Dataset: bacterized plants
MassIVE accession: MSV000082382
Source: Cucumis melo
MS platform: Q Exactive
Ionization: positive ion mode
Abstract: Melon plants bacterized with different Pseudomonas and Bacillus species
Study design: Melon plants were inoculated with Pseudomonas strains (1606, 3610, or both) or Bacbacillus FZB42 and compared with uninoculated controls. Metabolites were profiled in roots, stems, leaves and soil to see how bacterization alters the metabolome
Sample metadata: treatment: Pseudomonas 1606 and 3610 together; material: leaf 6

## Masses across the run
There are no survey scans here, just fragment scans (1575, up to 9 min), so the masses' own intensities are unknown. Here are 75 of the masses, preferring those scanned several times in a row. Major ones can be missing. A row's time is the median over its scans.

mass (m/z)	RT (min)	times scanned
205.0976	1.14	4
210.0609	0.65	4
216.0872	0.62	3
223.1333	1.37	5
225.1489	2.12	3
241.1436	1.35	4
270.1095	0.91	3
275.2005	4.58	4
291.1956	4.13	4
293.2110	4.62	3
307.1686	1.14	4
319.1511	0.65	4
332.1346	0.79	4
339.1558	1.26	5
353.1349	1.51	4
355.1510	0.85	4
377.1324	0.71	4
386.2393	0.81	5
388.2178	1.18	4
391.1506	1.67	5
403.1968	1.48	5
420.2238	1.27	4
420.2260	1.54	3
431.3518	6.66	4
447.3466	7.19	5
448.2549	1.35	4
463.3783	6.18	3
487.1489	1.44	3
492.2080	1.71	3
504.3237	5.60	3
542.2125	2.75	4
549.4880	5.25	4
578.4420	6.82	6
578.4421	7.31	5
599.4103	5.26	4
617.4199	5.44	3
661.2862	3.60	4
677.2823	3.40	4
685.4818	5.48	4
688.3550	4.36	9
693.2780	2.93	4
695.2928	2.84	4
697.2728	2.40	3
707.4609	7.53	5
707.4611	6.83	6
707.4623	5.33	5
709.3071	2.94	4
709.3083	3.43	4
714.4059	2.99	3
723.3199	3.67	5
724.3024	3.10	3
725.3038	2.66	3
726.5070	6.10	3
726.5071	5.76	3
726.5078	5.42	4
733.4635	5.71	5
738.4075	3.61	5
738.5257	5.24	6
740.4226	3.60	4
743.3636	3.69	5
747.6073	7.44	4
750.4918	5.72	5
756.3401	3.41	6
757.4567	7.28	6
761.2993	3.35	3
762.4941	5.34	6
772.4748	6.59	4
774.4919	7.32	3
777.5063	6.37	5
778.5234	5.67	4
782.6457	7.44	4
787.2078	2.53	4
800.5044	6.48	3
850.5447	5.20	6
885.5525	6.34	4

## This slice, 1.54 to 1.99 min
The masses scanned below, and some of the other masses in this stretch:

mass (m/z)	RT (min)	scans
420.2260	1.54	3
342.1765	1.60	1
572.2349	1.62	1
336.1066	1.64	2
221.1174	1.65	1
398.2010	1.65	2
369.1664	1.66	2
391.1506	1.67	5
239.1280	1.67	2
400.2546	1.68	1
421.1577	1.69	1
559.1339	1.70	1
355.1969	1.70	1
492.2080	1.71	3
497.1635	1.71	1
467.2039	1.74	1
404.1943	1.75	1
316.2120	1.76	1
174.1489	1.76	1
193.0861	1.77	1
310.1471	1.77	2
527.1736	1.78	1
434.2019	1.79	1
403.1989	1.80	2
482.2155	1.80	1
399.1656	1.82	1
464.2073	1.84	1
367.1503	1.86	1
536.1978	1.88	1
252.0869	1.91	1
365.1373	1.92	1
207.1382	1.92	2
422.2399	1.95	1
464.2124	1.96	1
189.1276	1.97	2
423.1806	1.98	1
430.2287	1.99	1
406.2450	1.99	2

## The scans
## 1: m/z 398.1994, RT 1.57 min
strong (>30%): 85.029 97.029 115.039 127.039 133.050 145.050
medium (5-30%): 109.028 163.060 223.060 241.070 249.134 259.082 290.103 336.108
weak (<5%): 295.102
Fragments with one fitting formula: 163.060 C6H11O5+, 145.050 C6H9O4+, 133.050 C5H9O4+, 127.039 C6H7O3+, 115.039 C5H7O3+, 109.028 C6H5O2+, 97.029 C5H5O2+, 85.029 C4H5O2+. Tentative formulas, best first: C20H32NO5S+ 0.34. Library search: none.

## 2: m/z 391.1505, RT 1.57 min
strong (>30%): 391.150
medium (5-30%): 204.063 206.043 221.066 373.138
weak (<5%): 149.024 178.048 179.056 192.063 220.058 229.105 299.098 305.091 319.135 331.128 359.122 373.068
Tentative formulas, best first: C15H29NaO8P+ 0.35. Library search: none.

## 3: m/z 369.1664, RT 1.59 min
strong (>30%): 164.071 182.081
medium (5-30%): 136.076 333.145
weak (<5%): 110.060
Best ion formula, uncertain: C17H25N2O7+. This ion alone may not settle the call. (p = 0.81).
Fragment ions:
m/z 333.145 C17H21N2O5+ loss of 2 H2O
m/z 182.081 C9H12NO3+ loss of C8H13NO4
m/z 164.071 C9H10NO2+
m/z 136.076 C8H10NO+
m/z 110.060 C6H8NO+

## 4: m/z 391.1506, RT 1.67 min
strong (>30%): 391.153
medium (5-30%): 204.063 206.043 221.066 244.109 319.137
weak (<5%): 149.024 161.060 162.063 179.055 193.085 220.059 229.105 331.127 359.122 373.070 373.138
Tentative formulas, best first: C15H29NaO8P+ 0.36. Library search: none.

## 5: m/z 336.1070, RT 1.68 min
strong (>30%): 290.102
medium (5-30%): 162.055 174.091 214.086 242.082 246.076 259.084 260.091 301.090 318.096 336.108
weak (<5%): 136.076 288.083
C16H18NO7+; most likely C16H17NO7 as [M+H]+. No structure assigned. (p = 0.72).
Fragment ions:
m/z 336.108 C16H18NO7+ precursor
m/z 318.096 C16H16NO6+ loss of H2O
m/z 290.102 C15H16NO5+ loss of CH2O2
m/z 260.091 C14H14NO4+ loss of C2H4O3
m/z 246.076 C13H12NO4+ loss of C3H6O3
m/z 242.082 C14H12NO3+ loss of C2H6O4
m/z 214.086 C13H12NO2+ loss of C3H6O5
m/z 174.091 C11H12NO+ loss of C5H6O6
m/z 162.055 C9H8NO2+ loss of C7H10O5
m/z 136.076 C8H10NO+
Possible structures for C16H17NO7 [M+H]+ (probability):
Salfredin A7, CC(C(=O)O)C1Cc2c(cc3c(c2O)CN(C(C)C(=O)O)C3=O)O1 0.13
CCN1C(=O)c2c(cc3c(c2O)OCO3)C2=CC(O)C(O)C(O)C21 0.03
none of these 0.84

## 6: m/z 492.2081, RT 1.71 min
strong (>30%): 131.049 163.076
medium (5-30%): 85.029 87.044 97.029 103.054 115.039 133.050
C21H34NO12+; most likely C21H30O12 as [M+NH4]+. No structure assigned. (p = 1.00).
Fragment ions:
m/z 163.076 C10H11O2+
m/z 133.050 C5H9O4+
m/z 131.049 C9H7O+
m/z 115.039 C5H7O3+
m/z 103.054 C8H7+
m/z 97.029 C5H5O2+
m/z 87.044 C4H7O2+
m/z 85.029 C4H5O2+
Possible structures for C21H30O12 [M+NH4]+ (probability):
COc1cc(C=CCO)ccc1OC1OC(CO)C(O)C(OC2OCC(O)(CO)C2O)C1O 0.06
COc1cc(C=CCOC2OC(COC3OCC(O)(CO)C3O)C(O)C(O)C2O)ccc1O 0.04
COc1cc(C=CCO)ccc1OC1OC(COC2OCC(O)(CO)C2O)C(O)C(O)C1O 0.04
none of these 0.86

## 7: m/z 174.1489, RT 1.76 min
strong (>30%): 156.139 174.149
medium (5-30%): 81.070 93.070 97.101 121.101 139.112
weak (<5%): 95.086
[M+H]+ of C9H19NO2; best candidate, uncertain: 9-aminononanoic acid, NCCCCCCCCC(=O)O. (p = 0.66).
Fragment ions:
m/z 174.149 C9H20NO2+ precursor
m/z 156.139 C9H18NO+ loss of H2O
m/z 139.112 C9H15O+ loss of H2O + NH3
m/z 121.101 C9H13+ loss of 2 H2O + NH3
m/z 97.101 C7H13+ loss of C2H7NO2
m/z 95.086 C7H11+
m/z 93.070 C7H9+
m/z 81.070 C6H9+
Possible structures for C9H19NO2 [M+H]+ (probability):
9-aminononanoic acid, NCCCCCCCCC(=O)O 0.66
none of these 0.34

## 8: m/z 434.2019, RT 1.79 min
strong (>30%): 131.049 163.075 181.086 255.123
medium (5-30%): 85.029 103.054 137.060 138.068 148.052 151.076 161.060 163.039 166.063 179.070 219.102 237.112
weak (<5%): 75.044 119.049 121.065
Tentatively COc1cc(C=CCO)ccc1OC(CO)COC1OC(CO)C(O)C(O)C1O or a related isomer (C19H28O10, [M+NH4]+). (p = 0.52).
Fragment ions:
m/z 255.123 C13H19O5+ loss of C6H13NO5
m/z 237.112 C13H17O4+ loss of C6H15NO6
m/z 219.102 C13H15O3+
m/z 181.086 C10H13O3+
m/z 179.070 C10H11O3+
m/z 166.063 C9H10O3+•
m/z 163.075 C10H11O2+
m/z 163.039 C9H7O3+
m/z 161.060 C10H9O2+
m/z 151.076 C9H11O2+
m/z 148.052 C9H8O2+•
m/z 137.060 C8H9O2+
m/z 131.049 C9H7O+
m/z 121.065 C8H9O+
m/z 119.049 C8H7O+
m/z 103.054 C8H7+
m/z 85.029 C4H5O2+
m/z 75.044 C3H7O2+
Possible structures for C19H28O10 [M+NH4]+ (probability):
COc1cc(C=CCO)ccc1OC(CO)COC1OC(CO)C(O)C(O)C1O 0.28
COc1cc(C=CCOC(CO)COC2OC(CO)C(O)C(O)C2O)ccc1O 0.13
none of these 0.59

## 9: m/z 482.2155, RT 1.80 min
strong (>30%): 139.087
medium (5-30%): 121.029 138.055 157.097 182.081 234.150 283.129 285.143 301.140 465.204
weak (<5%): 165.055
Fragments with one fitting formula: 157.097 C7H13N2O2+, 139.087 C7H11N2O+, 138.055 C7H8NO2+. Formula: undetermined. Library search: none.

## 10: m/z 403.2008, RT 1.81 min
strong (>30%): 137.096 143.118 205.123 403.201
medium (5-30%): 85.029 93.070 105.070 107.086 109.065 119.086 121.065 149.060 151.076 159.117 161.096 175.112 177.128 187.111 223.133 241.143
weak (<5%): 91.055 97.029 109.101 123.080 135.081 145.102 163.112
Fragments with one fitting formula: 159.117 C12H15+, 151.076 C9H11O2+, 143.118 C7H15N2O+, 137.096 C9H13O+, 121.065 C8H9O+, 119.086 C9H11+, 109.065 C7H9O+, 107.086 C8H11+, 105.070 C8H9+, 93.070 C7H9+, 85.029 C4H5O2+. Tentative formulas, best first: C17H31N4O5S+ 0.30. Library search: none.

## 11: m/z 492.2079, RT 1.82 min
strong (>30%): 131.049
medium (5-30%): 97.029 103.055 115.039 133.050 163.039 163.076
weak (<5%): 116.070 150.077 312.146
C21H34NO12+; most likely C21H30O12 as [M+NH4]+. No structure assigned. (p = 0.98).
Fragment ions:
m/z 163.076 C10H11O2+
m/z 163.039 C9H7O3+
m/z 150.077 C5H12NO4+
m/z 133.050 C5H9O4+
m/z 131.049 C9H7O+
m/z 115.039 C5H7O3+
m/z 103.055 C8H7+
m/z 97.029 C5H5O2+
Possible structures for C21H30O12 [M+NH4]+ (probability):
COc1cc(C=CCO)ccc1OC1OC(CO)C(O)C(OC2OCC(O)(CO)C2O)C1O 0.06
COc1cc(C=CCOC2OC(COC3OCC(O)(CO)C3O)C(O)C(O)C2O)ccc1O 0.04
COc1cc(C=CCO)ccc1OC1OC(COC2OCC(O)(CO)C2O)C(O)C(O)C1O 0.04
none of these 0.86

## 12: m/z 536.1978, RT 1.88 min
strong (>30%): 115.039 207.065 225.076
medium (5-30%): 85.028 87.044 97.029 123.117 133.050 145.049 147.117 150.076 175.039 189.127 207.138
C22H34NO14+; most likely C22H30O14 as [M+NH4]+. No structure assigned. (p = 1.00).
Fragment ions:
m/z 225.076 C11H13O5+
m/z 207.138 C13H19O2+
m/z 207.065 C11H11O4+
m/z 189.127 C13H17O+
m/z 175.039 C10H7O3+
m/z 150.076 C5H12NO4+
m/z 147.117 C11H15+
m/z 145.049 C6H9O4+
m/z 133.050 C5H9O4+
m/z 123.117 C9H15+
m/z 115.039 C5H7O3+
m/z 97.029 C5H5O2+
m/z 87.044 C4H7O2+
m/z 85.028 C4H5O2+
Possible structures for C22H30O14 [M+NH4]+ (probability):
COc1cc(C=CC(=O)O)cc(OC)c1OC1OC(CO)C(O)C(O)C1OC1OCC(O)(CO)C1O (in silico) 0.11
none of these 0.89

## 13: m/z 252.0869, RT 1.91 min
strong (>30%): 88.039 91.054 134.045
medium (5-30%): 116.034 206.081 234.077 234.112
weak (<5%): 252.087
C12H13NO5, seen as [M+H]+. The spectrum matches Phenylacetylaspartic acid, O=C(O)CC(NC(=O)Cc1ccccc1)C(=O)O (MSI level 2).
Fragment ions:
m/z 252.087 C12H14NO5+ precursor
m/z 234.077 C12H12NO4+ loss of H2O
m/z 206.081 C11H12NO3+ loss of CH2O2
m/z 134.045 C4H8NO4+ loss of C8H6O
m/z 116.034 C4H6NO3+ loss of C8H8O2
m/z 91.054 C7H7+ benzyl/tropylium
m/z 88.039 C3H6NO2+ loss of C9H8O3

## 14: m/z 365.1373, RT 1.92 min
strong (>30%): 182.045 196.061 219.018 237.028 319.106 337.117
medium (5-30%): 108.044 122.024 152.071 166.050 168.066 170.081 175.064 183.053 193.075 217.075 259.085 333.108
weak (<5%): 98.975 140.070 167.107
Fragments with one fitting formula: 170.081 C8H12NO3+, 168.066 C8H10NO3+, 152.071 C8H10NO2+, 108.044 C6H6NO+. Formula: undetermined. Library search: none.

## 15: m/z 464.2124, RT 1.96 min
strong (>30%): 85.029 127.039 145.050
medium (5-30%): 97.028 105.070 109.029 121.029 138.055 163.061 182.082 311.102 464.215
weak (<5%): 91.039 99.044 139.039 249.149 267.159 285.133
C20H34NO11+; most likely C20H30O11 as [M+NH4]+. No structure assigned. (p = 0.97).
Fragment ions:
m/z 464.215 C20H34NO11+ precursor
m/z 285.133 C14H21O6+ loss of C6H13NO5
m/z 267.159 C15H23O4+ loss of C5H11NO7
m/z 249.149 C15H21O3+
m/z 182.082 C9H12NO3+
m/z 163.061 C6H11O5+
m/z 145.050 C6H9O4+
m/z 139.039 C7H7O3+
m/z 127.039 C6H7O3+
m/z 121.029 C7H5O2+
m/z 109.029 C6H5O2+
m/z 105.070 C8H9+
m/z 99.044 C5H7O2+
m/z 97.028 C5H5O2+
m/z 91.039 C3H7O3+
m/z 85.029 C4H5O2+
Possible structures for C20H30O11 [M+NH4]+ (probability):
OCC1OC(OCC2OC(OCCc3ccccc3)C(O)C(O)C2O)C(O)C(O)C1O 0.13
Phenethyl sophoroside, OCC1OC(OC2C(OCCc3ccccc3)OC(CO)C(O)C2O)C(O)C(O)C1O 0.07
none of these 0.80

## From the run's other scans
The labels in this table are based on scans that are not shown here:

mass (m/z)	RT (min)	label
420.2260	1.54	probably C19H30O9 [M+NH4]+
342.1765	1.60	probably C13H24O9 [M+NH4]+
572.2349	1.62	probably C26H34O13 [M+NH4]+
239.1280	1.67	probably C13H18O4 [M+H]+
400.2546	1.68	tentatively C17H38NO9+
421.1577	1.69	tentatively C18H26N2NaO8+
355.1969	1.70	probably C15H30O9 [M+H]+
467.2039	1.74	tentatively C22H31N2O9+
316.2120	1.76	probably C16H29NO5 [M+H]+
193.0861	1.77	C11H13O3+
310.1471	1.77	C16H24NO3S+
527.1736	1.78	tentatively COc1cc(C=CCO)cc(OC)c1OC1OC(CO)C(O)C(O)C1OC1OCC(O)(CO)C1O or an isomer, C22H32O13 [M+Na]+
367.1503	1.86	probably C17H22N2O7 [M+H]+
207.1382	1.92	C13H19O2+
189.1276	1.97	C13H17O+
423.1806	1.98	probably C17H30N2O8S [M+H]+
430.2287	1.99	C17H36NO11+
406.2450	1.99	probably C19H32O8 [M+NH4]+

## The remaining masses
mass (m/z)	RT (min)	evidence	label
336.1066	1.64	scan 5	probably C16H17NO7 [M+H]+
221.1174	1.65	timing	probably [M+H-H2O]+ of the molecule that gives 239.1280 (C13H18O4)
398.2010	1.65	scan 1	unassigned
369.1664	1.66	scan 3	tentatively C17H25N2O7+
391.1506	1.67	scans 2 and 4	unassigned
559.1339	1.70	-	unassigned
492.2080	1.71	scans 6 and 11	probably C21H30O12 [M+NH4]+
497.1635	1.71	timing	probably [M+Na]+ of the molecule that gives 492.2080 (C21H30O12)
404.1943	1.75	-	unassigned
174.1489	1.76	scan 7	tentatively 9-aminononanoic acid, C9H19NO2 [M+H]+
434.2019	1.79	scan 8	tentatively COc1cc(C=CCO)ccc1OC(CO)COC1OC(CO)C(O)C(O)C1O or an isomer, C19H28O10 [M+NH4]+
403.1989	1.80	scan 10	unassigned
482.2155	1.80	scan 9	unassigned
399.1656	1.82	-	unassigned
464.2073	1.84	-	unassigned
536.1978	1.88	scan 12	probably C22H30O14 [M+NH4]+
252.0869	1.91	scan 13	putatively Phenylacetylaspartic acid, C12H13NO5 [M+H]+
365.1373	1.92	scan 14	unassigned
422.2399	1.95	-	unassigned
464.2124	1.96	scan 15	probably C20H30O11 [M+NH4]+

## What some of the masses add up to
- At 1.67 min, 2 masses probably come from one molecule, C13H18O4: 239.1280 [M+H]+ and 221.1174 [M+H-H2O]+.
- At 1.71 min, 2 masses probably come from one molecule, C21H30O12: 492.2080 [M+NH4]+ and 497.1635 [M+Na]+.